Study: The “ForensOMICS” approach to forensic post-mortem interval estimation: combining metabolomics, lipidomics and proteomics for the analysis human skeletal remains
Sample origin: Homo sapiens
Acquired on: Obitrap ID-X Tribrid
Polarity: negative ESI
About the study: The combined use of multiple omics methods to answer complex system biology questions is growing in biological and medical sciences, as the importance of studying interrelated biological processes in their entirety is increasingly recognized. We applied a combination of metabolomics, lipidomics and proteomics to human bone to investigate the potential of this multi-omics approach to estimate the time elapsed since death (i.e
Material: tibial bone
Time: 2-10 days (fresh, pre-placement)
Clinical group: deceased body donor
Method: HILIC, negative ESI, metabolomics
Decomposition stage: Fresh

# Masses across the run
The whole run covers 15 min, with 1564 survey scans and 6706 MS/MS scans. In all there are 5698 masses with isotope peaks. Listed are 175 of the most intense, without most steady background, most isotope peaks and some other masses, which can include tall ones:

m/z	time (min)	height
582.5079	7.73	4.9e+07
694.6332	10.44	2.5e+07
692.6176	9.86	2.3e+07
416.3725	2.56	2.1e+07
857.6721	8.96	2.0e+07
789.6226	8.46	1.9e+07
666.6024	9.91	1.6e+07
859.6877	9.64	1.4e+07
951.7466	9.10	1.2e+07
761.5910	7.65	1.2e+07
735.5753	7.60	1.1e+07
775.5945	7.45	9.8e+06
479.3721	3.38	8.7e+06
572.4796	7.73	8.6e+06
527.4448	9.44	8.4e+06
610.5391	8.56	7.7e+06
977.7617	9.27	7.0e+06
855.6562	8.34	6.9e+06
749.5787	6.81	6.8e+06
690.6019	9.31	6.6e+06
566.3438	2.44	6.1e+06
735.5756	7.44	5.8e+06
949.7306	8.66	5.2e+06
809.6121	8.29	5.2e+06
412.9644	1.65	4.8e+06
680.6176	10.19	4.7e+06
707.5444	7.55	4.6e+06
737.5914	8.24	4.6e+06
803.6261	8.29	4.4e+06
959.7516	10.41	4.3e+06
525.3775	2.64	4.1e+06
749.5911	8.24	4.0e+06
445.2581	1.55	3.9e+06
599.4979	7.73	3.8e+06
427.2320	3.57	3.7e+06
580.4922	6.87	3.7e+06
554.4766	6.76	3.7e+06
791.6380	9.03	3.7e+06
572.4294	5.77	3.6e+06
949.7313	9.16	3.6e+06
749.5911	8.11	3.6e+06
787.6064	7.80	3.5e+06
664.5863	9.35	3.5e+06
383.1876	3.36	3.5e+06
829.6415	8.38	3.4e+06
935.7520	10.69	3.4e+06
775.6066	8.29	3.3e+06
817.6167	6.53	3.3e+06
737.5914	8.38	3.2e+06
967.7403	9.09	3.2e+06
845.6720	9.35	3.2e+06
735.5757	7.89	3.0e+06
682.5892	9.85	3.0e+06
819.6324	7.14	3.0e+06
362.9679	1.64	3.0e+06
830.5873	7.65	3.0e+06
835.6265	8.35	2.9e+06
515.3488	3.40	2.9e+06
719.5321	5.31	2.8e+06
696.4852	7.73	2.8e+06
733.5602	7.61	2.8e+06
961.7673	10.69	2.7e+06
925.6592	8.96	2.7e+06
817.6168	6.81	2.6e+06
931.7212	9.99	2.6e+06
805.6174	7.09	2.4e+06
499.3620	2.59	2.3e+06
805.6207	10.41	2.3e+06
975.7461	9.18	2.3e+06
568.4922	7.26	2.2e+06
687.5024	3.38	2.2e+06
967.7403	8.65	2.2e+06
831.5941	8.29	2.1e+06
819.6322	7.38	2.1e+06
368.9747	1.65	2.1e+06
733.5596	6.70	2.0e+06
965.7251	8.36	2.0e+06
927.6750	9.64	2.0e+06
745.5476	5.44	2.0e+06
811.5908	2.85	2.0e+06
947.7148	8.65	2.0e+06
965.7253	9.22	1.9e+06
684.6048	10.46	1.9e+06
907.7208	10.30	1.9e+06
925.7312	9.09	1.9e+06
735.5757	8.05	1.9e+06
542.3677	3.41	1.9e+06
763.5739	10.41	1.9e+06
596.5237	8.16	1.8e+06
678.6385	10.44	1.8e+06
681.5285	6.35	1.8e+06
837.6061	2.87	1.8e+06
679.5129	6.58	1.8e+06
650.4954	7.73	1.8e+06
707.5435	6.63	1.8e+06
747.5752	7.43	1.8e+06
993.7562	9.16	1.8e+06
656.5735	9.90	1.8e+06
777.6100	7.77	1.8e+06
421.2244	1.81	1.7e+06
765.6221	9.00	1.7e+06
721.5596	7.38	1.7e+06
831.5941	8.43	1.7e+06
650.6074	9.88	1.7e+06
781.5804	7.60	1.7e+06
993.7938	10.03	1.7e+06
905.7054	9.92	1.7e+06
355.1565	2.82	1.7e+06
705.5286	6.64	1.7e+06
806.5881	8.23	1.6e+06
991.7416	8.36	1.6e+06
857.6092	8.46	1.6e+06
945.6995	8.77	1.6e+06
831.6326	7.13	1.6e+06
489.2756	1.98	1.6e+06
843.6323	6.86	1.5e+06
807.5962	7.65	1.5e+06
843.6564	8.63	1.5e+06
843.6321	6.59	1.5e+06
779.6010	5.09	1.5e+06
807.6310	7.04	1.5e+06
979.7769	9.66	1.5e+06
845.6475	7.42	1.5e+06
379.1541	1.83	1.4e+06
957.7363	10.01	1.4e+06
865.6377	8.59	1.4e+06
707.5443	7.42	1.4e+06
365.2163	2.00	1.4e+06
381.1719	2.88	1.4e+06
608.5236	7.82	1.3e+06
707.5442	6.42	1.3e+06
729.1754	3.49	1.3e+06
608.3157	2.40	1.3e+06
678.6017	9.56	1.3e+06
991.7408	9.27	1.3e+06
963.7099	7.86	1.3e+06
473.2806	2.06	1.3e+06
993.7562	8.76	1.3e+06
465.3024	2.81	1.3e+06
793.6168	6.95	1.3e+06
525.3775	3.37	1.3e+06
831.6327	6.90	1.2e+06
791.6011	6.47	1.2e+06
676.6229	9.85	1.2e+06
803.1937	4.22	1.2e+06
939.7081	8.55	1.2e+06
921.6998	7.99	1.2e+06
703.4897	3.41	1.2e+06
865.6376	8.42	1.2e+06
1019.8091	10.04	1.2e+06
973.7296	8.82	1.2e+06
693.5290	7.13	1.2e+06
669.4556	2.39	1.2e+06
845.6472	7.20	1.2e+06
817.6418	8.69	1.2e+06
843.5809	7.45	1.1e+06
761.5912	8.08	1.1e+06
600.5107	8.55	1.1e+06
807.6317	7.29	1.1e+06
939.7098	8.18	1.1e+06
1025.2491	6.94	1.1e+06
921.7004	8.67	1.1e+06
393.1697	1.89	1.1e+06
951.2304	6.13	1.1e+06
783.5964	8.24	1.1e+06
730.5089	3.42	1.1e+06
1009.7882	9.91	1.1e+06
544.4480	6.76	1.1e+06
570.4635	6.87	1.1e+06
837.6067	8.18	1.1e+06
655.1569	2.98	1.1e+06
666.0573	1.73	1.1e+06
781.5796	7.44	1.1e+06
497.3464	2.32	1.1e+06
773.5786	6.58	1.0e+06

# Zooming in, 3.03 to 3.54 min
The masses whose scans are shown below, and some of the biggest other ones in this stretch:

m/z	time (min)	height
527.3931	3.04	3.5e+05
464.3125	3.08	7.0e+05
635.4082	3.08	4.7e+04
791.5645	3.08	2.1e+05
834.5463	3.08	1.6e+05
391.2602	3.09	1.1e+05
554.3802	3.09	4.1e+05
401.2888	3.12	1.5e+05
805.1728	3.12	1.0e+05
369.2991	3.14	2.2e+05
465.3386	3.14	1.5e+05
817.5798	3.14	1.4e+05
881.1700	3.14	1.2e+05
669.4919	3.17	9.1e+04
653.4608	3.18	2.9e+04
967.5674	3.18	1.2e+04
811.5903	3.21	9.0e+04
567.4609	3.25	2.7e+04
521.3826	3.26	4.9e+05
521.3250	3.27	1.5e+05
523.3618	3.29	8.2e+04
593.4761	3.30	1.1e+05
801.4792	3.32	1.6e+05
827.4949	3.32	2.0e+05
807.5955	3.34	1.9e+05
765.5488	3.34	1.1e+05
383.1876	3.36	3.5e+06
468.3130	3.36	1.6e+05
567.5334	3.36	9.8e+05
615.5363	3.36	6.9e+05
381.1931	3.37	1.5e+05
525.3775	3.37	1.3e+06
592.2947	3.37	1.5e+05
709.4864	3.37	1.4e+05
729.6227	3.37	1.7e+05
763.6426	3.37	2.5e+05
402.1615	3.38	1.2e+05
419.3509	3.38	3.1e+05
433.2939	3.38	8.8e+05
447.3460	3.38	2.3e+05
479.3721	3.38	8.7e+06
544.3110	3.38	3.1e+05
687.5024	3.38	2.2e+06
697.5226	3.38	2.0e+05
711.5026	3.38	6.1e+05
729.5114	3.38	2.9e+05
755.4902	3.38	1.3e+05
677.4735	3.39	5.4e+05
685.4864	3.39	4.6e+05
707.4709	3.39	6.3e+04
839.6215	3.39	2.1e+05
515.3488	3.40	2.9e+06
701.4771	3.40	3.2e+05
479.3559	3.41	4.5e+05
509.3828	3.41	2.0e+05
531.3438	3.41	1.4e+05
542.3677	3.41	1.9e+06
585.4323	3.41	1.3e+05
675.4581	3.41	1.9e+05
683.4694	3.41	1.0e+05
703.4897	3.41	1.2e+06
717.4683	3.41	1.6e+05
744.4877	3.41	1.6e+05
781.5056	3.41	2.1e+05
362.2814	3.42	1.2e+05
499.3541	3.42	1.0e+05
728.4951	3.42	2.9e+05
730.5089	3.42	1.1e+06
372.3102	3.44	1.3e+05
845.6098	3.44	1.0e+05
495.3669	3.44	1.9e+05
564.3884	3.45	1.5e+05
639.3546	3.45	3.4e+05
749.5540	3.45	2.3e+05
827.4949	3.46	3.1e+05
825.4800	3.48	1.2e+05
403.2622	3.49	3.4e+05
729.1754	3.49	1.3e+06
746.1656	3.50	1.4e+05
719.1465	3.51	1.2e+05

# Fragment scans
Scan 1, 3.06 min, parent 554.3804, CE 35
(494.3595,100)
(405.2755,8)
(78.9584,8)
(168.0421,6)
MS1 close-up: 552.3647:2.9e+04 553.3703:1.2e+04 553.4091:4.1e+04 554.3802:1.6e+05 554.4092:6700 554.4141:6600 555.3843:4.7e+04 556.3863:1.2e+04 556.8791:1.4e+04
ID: Tentatively the lipid LPC O-18:0 (C26H56NO6P, [M+HCOO]-). Confidence 0.61.
Peak formulas, by exact mass: 78.9584: O3P-; 168.0421: C4H11NO4P-; 405.2755: C21H42O5P-; 494.3595: C25H53NO6P- (C2H4O2 lost)

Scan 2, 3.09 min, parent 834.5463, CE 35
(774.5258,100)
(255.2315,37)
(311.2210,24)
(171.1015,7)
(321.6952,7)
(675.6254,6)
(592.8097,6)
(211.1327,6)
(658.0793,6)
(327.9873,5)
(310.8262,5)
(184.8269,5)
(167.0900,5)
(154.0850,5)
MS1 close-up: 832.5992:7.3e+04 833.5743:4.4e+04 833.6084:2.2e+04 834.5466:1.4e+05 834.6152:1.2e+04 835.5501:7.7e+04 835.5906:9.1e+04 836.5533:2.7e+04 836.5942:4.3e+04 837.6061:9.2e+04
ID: Likely the lipid PC 34:2;O2 (C42H80NO10P, [M+HCOO]-). Confidence 0.84.
Peak formulas, by exact mass: 154.0850: C8H12NO2-; 167.0900: C6H15O5-; 171.1015: C9H15O3-; 211.1327: C12H19O3-; 255.2315: C16H31O2-; 311.2210: C18H31O4-; 774.5258: C41H77NO10P- (C2H4O2 lost)

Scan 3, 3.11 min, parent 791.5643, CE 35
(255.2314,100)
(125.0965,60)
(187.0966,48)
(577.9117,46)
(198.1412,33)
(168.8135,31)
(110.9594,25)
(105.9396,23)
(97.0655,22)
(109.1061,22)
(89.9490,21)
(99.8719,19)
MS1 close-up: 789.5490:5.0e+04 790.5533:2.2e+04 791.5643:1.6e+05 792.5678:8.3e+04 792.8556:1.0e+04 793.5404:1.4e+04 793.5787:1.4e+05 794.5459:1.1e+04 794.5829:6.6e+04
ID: Best ion formula, uncertain: C46H79O10-.
Peak formulas, by exact mass: 97.0655: C6H9O-; 125.0965: C8H13O-; 187.0966: C9H15O4-; 255.2314: C16H31O2-

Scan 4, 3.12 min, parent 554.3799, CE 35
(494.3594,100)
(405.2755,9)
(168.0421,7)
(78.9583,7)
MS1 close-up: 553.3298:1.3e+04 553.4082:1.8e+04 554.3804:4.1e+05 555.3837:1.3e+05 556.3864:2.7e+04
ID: Tentatively the lipid LPC O-18:0 (C26H56NO6P, [M+HCOO]-). Confidence 0.61.
Peak formulas, by exact mass: 78.9583: O3P-; 168.0421: C4H11NO4P-; 405.2755: C21H42O5P-; 494.3594: C25H53NO6P- (C2H4O2 lost)

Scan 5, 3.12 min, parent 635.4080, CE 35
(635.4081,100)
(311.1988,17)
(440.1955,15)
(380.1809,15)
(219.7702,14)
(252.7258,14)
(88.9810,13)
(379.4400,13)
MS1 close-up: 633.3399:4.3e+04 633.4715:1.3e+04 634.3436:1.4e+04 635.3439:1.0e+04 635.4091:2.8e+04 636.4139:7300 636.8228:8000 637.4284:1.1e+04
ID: Ion formula C43H55O4-; adduct and structure open. This scan alone may not settle the call.

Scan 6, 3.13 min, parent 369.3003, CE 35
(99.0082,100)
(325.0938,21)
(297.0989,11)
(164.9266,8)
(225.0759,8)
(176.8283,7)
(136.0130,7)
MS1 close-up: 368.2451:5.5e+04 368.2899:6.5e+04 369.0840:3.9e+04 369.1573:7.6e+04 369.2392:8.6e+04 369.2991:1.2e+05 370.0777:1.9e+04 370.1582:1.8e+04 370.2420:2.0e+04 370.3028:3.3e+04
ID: C22H41O4-; most likely C22H42O4 as [M-H]-. No structure assigned. Confidence 0.72. The spectrum may be mixed.
Peak formulas, by exact mass: 99.0082: C4H3O3-
Chance of each structure for C22H42O4 [M-H]-: 4-octadecoxy-4-oxobutanoic acid, CCCCCCCCCCCCCCCCCCOC(=O)CCC(=O)O 42%; 4-(16-methylheptadecoxy)-4-oxobutanoic acid, CC(C)CCCCCCCCCCCCCCCOC(=O)CCC(=O)O 12%; none of these 46%

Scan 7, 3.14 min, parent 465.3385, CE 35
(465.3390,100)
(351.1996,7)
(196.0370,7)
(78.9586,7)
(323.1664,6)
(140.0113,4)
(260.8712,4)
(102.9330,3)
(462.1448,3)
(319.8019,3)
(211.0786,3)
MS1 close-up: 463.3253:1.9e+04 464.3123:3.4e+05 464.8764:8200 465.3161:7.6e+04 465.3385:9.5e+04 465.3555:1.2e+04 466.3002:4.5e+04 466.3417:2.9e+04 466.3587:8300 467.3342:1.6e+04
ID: Best ion formula, uncertain: C28H47O5-. The selected precursor is its M+2 isotope peak. The spectrum may be mixed.

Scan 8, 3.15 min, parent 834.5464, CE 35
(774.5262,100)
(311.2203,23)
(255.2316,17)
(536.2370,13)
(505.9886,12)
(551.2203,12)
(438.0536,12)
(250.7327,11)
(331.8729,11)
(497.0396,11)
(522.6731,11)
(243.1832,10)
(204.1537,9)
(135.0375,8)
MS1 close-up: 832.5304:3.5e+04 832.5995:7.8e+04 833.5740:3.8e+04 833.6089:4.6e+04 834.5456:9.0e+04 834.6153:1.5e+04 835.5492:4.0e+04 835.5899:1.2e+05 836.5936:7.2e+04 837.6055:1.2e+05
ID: Likely the lipid PC 34:2;O2 (C42H80NO10P, [M+HCOO]-). This scan alone may not settle the call. Confidence 0.82.
Peak formulas, by exact mass: 255.2316: C16H31O2-; 311.2203: C18H31O4-; 551.2203: C24H40O12P-; 774.5262: C41H77NO10P- (C2H4O2 lost)

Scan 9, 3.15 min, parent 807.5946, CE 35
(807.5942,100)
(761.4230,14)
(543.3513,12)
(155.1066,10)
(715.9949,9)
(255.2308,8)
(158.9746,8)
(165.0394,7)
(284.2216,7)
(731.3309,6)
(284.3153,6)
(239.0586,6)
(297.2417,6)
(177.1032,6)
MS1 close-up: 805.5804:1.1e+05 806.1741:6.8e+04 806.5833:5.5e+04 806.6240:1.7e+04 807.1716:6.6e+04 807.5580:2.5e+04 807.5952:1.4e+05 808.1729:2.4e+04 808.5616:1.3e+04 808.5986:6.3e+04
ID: Best ion formula, uncertain: C47H83O10-. This scan alone may not settle the call.

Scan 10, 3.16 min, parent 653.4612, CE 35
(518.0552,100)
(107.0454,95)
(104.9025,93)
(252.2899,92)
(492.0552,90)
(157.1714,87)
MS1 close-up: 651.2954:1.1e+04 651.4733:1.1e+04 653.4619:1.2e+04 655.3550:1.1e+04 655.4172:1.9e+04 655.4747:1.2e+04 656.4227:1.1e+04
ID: Ion formula C37H65O9-; adduct and structure open. This scan alone may not settle the call. Much of the strong signal is not assigned to this ion.

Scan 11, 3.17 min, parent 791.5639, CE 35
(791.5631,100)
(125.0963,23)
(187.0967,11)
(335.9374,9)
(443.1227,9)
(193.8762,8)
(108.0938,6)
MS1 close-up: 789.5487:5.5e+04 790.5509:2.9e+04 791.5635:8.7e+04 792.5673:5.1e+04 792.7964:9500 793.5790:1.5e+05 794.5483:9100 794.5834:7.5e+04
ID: Best ion formula, uncertain: C46H79O10-.
Peak formulas, by exact mass: 125.0963: C8H13O-; 187.0967: C9H15O4-; 791.5631: precursor

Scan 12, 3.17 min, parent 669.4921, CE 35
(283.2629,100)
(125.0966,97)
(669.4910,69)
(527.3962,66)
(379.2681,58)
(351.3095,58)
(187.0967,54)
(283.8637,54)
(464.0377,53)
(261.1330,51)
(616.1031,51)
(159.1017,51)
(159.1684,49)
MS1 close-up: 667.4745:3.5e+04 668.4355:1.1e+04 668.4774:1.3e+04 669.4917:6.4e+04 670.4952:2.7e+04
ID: Best ion formula, uncertain: C38H69O9-.
Peak formulas, by exact mass: 125.0966: C8H13O-; 159.1017: C8H15O3-; 187.0967: C9H15O4-; 261.1330: C12H21O6-; 283.2629: C18H35O2-; 379.2681: C19H39O7-; 527.3962: C30H55O7-; 669.4910: precursor

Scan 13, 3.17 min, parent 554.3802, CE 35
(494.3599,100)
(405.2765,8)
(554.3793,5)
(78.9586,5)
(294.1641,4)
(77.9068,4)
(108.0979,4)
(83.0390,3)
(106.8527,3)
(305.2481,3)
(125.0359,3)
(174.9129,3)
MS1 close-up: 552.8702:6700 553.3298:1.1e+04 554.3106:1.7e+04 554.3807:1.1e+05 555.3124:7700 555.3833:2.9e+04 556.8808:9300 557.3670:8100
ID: Tentatively the lipid LPC O-18:0 (C26H56NO6P, [M+HCOO]-). Confidence 0.60.
Peak formulas, by exact mass: 78.9586: O3P-; 405.2765: C21H42O5P-; 494.3599: C25H53NO6P- (C2H4O2 lost); 554.3793: precursor

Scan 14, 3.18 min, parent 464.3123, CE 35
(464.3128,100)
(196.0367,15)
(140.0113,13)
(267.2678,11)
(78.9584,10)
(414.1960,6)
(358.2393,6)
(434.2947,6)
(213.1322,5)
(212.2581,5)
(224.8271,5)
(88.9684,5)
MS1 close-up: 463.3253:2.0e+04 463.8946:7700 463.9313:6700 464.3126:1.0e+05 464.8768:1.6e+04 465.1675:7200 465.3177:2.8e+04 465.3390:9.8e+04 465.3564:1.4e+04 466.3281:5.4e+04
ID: Tentatively the lipid LPE O-18:1 (C23H48NO6P, [M-H]-). Confidence 0.69.
Peak formulas, by exact mass: 78.9584: O3P-; 140.0113: C2H7NO4P-; 196.0367: C5H11NO5P-; 267.2678: C18H35O-; 464.3128: precursor

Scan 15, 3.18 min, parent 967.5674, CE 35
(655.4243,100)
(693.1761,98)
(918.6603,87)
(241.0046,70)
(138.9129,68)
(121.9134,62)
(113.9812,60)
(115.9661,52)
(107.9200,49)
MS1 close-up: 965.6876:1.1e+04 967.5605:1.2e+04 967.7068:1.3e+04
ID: Tentatively the lipid PI O-46:12 (C55H85O12P, [M-H]-). Much of the strong signal is not assigned to this ion. The spectrum may be mixed.

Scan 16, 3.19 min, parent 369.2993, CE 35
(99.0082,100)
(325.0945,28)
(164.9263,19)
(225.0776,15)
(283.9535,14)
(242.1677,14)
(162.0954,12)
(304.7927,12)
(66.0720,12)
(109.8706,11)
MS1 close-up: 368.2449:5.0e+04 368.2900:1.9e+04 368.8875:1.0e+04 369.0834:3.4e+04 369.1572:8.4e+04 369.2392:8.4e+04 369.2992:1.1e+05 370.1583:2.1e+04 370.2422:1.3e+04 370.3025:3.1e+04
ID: Best ion formula, uncertain: C22H41O4-. Much of the strong signal is not assigned to this ion. The spectrum may be mixed.

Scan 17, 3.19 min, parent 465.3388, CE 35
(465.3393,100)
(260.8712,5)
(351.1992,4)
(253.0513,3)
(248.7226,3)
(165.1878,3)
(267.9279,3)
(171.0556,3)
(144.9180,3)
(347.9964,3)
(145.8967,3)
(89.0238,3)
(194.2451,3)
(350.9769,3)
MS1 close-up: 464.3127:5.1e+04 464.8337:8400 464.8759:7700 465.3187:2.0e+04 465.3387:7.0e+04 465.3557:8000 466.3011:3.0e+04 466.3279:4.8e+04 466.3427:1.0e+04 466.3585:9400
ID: Best ion formula, uncertain: C28H47O5-. The selected precursor is its M+2 isotope peak.

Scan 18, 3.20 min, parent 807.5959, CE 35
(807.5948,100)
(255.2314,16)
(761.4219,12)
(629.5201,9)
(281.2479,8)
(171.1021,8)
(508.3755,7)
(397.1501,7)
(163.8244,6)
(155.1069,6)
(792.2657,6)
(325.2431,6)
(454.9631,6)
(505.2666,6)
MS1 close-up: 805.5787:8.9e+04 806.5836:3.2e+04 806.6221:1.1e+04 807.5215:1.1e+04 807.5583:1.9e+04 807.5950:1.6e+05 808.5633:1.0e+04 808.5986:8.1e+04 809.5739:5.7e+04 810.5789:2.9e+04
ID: Best ion formula, uncertain: C47H83O10-. This scan alone may not settle the call.

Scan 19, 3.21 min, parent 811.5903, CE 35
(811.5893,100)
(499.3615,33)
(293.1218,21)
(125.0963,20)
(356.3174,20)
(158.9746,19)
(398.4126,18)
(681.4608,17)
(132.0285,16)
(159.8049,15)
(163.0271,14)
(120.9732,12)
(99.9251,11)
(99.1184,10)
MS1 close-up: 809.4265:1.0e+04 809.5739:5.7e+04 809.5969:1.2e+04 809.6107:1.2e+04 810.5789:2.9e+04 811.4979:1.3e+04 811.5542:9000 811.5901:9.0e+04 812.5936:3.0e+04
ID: Best ion formula, uncertain: C46H83O11-.
Peak formulas, by exact mass: 99.1184: C7H15-; 125.0963: C8H13O-; 293.1218: C12H21O8-; 499.3615: C28H51O7-; 681.4608: C38H65O10-; 811.5893: precursor

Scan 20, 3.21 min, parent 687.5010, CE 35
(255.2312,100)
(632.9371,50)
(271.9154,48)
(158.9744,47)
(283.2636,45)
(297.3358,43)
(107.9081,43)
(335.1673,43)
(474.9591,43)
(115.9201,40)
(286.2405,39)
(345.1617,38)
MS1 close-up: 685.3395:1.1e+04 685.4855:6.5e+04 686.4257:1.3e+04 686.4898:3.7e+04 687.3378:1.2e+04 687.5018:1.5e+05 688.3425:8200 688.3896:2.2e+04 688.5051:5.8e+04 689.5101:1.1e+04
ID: Ion formula C38H71O10-; adduct and structure open. This scan alone may not settle the call. Much of the strong signal is not assigned to this ion.

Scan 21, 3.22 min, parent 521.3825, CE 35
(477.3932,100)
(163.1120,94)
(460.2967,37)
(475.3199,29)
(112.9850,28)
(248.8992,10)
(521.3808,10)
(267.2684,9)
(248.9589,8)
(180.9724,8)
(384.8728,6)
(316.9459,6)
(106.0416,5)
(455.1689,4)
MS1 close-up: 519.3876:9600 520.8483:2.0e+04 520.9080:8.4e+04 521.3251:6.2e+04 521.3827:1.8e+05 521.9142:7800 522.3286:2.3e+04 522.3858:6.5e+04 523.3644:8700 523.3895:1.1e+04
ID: Best ion formula, uncertain: C31H53O6-. Confidence 0.67.
Peak formulas, by exact mass: 163.1120: C11H15O-; 267.2684: C18H35O-; 477.3932: C30H53O4- (CO2 lost); 521.3808: precursor

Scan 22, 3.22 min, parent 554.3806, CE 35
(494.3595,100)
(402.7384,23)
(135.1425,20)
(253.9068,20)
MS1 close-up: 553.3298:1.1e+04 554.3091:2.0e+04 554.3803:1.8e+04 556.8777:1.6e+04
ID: Tentatively the lipid LPC O-18:0 (C26H56NO6P, [M+HCOO]-). This scan alone may not settle the call. Confidence 0.57. The spectrum may be mixed.
Peak formulas, by exact mass: 494.3595: C25H53NO6P- (C2H4O2 lost)

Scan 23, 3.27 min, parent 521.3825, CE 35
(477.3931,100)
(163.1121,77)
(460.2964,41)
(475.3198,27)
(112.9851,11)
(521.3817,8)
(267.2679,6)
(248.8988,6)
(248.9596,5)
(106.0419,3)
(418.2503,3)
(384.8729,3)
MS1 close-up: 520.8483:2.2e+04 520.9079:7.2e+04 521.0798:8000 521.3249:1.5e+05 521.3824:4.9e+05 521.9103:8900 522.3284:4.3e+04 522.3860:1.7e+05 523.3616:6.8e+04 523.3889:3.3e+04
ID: Best ion formula, uncertain: C31H53O6-. Confidence 0.67.
Peak formulas, by exact mass: 163.1121: C11H15O-; 267.2679: C18H35O-; 477.3931: C30H53O4- (CO2 lost); 521.3817: precursor

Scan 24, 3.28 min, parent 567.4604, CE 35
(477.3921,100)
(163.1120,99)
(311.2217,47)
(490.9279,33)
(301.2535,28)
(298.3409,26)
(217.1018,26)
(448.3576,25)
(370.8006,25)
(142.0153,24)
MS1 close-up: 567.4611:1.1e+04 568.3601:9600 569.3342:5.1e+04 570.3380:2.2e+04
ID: Best ion formula, uncertain: C34H63O6-.
Peak formulas, by exact mass: 163.1120: C11H15O-; 301.2535: C21H33O-; 311.2217: C18H31O4-; 477.3921: C30H53O4- (C4H10O2 lost)

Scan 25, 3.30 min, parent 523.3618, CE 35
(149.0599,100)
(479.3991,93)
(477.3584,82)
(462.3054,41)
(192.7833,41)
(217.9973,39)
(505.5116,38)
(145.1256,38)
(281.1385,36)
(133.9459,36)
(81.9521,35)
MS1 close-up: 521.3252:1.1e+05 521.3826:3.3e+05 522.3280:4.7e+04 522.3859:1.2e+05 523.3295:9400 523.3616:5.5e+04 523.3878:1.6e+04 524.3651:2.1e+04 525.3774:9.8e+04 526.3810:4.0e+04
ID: Best ion formula, uncertain: C30H51O7-. This scan alone may not settle the call. Much of the strong signal is not assigned to this ion.

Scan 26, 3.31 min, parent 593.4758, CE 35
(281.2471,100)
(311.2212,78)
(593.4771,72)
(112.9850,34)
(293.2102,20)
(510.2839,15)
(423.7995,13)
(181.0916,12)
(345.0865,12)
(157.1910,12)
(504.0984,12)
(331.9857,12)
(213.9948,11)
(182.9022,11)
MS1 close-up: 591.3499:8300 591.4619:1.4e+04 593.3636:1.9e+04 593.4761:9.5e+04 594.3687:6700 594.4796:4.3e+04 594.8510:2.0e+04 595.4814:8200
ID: Best ion formula, uncertain: C36H65O6-. Another ion of the same compound would help confirm this. Confidence 0.69.
Peak formulas, by exact mass: 281.2471: C18H33O2-; 293.2102: C18H29O3-; 311.2212: C18H31O4-; 593.4771: precursor

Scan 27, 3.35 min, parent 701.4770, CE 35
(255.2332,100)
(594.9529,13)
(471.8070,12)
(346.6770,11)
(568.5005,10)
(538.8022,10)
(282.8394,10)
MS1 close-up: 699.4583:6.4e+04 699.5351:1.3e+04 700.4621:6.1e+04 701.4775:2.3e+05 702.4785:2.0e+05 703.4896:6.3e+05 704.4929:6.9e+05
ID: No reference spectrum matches. Ranked ion formulas (unconfirmed): C38H70O9P- 0.28.

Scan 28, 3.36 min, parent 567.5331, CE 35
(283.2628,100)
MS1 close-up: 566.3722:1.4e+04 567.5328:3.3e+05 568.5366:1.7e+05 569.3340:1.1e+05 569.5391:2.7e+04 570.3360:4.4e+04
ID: Ion formula C36H71O4-; adduct and structure open. This scan alone may not settle the call. Confidence 0.94.
Peak formulas, by exact mass: 283.2628: C18H35O2-

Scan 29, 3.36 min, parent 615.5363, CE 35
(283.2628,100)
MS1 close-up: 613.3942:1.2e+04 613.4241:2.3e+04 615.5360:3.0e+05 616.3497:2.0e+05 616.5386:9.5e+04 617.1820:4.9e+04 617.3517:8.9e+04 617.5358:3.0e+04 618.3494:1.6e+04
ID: Best ion formula, uncertain: C40H71O4-. Confidence 0.57.
Peak formulas, by exact mass: 283.2628: C18H35O2-

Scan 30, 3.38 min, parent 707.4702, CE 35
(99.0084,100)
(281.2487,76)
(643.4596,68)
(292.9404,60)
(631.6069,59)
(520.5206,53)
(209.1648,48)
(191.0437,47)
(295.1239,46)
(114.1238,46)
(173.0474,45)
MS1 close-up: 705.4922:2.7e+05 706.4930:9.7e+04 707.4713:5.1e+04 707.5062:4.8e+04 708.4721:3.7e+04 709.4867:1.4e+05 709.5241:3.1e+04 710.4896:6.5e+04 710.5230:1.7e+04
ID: Best ion formula, uncertain: C38H66F3O8-. Another ion of the same compound would help confirm this.

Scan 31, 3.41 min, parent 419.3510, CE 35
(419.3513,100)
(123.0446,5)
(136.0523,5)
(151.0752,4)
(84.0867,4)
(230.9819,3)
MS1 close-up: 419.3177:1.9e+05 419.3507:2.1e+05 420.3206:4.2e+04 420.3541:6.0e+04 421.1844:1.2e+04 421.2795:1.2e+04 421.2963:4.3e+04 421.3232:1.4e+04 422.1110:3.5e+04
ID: Best ion formula, uncertain: C27H47O3-. Another ion of the same compound would help confirm this. Confidence 0.70.
Peak formulas, by exact mass: 123.0446: C7H7O2-; 151.0752: C9H11O2-; 419.3513: precursor

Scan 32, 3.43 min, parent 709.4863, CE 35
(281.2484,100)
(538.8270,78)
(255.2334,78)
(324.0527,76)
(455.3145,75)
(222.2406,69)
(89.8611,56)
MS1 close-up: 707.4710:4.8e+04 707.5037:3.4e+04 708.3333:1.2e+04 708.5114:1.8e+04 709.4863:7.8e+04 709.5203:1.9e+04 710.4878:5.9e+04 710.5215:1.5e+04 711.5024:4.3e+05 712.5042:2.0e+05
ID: This mass peaks at the same time as that of scan 20, and the two masses fit one molecule, C37H70O8, as [M+HCOO]- there and [M-H+HCOONa]- here. That would make the ion C38H70NaO10-.

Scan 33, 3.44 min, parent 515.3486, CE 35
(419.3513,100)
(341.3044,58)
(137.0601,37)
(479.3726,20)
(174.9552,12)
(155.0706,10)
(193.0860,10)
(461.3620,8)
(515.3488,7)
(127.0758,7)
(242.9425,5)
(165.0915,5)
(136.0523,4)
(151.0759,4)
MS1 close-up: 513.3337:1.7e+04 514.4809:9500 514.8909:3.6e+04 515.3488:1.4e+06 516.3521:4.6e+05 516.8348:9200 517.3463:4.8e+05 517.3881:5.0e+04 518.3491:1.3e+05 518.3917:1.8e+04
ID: Best ion formula, uncertain: C29H52ClO5-. Confidence 0.67.
Peak formulas, by exact mass: 127.0758: C7H11O2-; 137.0601: C8H9O2-; 155.0706: C8H11O3-; 165.0915: C10H13O2-; 193.0860: C11H13O3-; 341.3044: C21H41O3-; 419.3513: C27H47O3- (C2H5ClO2 lost); 461.3620: C29H49O4-; 479.3726: C29H51O5- (HCl lost); 515.3488: precursor

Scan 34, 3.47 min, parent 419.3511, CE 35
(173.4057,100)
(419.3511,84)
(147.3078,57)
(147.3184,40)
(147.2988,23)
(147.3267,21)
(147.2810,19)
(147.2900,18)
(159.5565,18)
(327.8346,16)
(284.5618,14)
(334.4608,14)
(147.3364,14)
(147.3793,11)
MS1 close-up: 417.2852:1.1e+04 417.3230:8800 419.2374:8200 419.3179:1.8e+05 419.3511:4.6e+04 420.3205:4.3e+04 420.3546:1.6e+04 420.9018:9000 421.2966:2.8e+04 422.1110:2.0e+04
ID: Appears at about the same time as scan 33, which has this ion among its fragments, so it may be a piece broken off in the ion source. From this scan alone: Best ion formula, uncertain: C27H47O3-. Another ion of the same compound would help confirm this. Much of the strong signal is not assigned to this ion. The spectrum may be mixed.

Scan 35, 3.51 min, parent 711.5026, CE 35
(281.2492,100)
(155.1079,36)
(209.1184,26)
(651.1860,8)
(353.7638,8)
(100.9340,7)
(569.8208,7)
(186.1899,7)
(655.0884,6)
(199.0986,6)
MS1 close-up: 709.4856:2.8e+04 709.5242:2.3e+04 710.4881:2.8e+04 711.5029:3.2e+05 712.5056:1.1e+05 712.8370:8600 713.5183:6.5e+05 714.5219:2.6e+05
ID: Best ion formula, uncertain: C40H71O10-.
Peak formulas, by exact mass: 155.1079: C9H15O2-; 209.1184: C12H17O3-; 281.2492: C18H33O2-

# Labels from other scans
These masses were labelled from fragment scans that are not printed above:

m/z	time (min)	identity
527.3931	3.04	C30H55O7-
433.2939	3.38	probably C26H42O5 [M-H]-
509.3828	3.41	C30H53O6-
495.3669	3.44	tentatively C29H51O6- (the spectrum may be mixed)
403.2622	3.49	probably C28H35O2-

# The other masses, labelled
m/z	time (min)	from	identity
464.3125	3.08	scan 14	tentatively LPE O-18:1, C23H48NO6P [M-H]-
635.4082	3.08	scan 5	probably C43H55O4-
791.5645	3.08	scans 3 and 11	tentatively C46H79O10-
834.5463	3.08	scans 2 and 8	likely PC 34:2;O2, C42H80NO10P [M+HCOO]-
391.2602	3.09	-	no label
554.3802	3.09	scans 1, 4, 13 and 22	tentatively LPC O-18:0, C26H56NO6P [M+HCOO]-
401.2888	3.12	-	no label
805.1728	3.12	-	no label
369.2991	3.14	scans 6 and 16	probably C22H42O4 [M-H]- (the spectrum may be mixed)
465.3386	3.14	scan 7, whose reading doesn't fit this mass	no label
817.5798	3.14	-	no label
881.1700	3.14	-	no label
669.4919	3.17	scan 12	tentatively C38H69O9-
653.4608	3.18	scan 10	probably C37H65O9- (the spectrum may be mixed)
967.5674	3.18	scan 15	tentatively PI O-46:12, C55H85O12P [M-H]- (the spectrum may be mixed)
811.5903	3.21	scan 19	tentatively C46H83O11-
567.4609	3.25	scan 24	tentatively C34H63O6-
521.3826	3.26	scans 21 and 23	tentatively C31H53O6-
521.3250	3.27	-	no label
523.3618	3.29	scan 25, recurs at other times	tentatively C30H51O7- (the spectrum may be mixed) (perhaps background, or a peak's tail)
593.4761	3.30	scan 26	tentatively C36H65O6-
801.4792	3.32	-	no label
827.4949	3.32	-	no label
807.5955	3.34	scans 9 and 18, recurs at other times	tentatively C47H83O10- (perhaps background, or a peak's tail)
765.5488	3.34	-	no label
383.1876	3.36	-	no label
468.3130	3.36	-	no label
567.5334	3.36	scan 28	probably C36H71O4-
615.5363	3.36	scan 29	tentatively C40H71O4-
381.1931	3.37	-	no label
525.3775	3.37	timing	probably [M+HCOO]- of the molecule that gives 515.3488 (tentatively C29H52O5)
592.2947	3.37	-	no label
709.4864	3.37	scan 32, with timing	probably [M-H+HCOONa]- of the molecule that gives 687.5024 (C37H70O8)
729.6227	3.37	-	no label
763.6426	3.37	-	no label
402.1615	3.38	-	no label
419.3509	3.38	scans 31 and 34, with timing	C27H47O3-, probably an in-source fragment of the molecule that gives 515.3488 (tentatively C29H52O5)
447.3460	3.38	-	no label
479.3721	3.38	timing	probably [M-H]- of the molecule that gives 515.3488 (tentatively C29H52O5)
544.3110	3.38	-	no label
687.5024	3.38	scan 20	probably C38H71O10- (the spectrum may be mixed), which with 677.4735, 709.4864 and 755.4902 fits [M+HCOO]- of C37H70O8
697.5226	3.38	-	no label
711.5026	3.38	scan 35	tentatively C40H71O10-
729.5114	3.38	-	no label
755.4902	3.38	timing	probably [M+HCOO+HCOONa]- of the molecule that gives 687.5024 (C37H70O8)
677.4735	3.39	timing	probably [M+Cl]- of the molecule that gives 687.5024 (C37H70O8)
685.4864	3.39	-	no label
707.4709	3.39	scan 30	tentatively C38H66F3O8-
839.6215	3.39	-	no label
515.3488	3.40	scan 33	tentatively C29H52ClO5-, which with 479.3721, 525.3775, 542.3677 and 419.3509 fits [M+Cl]- of C29H52O5
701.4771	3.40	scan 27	no label
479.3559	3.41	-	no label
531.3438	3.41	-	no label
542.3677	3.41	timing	probably [M+NO3]- of the molecule that gives 515.3488 (tentatively C29H52O5)
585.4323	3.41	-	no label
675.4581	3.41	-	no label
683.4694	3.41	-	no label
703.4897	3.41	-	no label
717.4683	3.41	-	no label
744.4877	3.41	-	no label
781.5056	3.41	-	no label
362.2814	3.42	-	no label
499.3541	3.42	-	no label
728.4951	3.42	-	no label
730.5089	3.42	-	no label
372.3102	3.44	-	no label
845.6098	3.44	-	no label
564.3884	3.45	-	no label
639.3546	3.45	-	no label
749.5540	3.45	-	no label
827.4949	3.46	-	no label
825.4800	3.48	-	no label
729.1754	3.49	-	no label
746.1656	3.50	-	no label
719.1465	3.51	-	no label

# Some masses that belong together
- At 3.38 min, 4 masses probably come from one molecule, C37H70O8: 687.5024 [M+HCOO]-, 677.4735 [M+Cl]-, 709.4864 [M-H+HCOONa]- and 755.4902 [M+HCOO+HCOONa]-.
- At 3.40 min, 5 masses probably come from one molecule, C29H52O5: 515.3488 [M+Cl]-, 479.3721 [M-H]-, 525.3775 [M+HCOO]-, 542.3677 [M+NO3]- and 419.3509 fragment.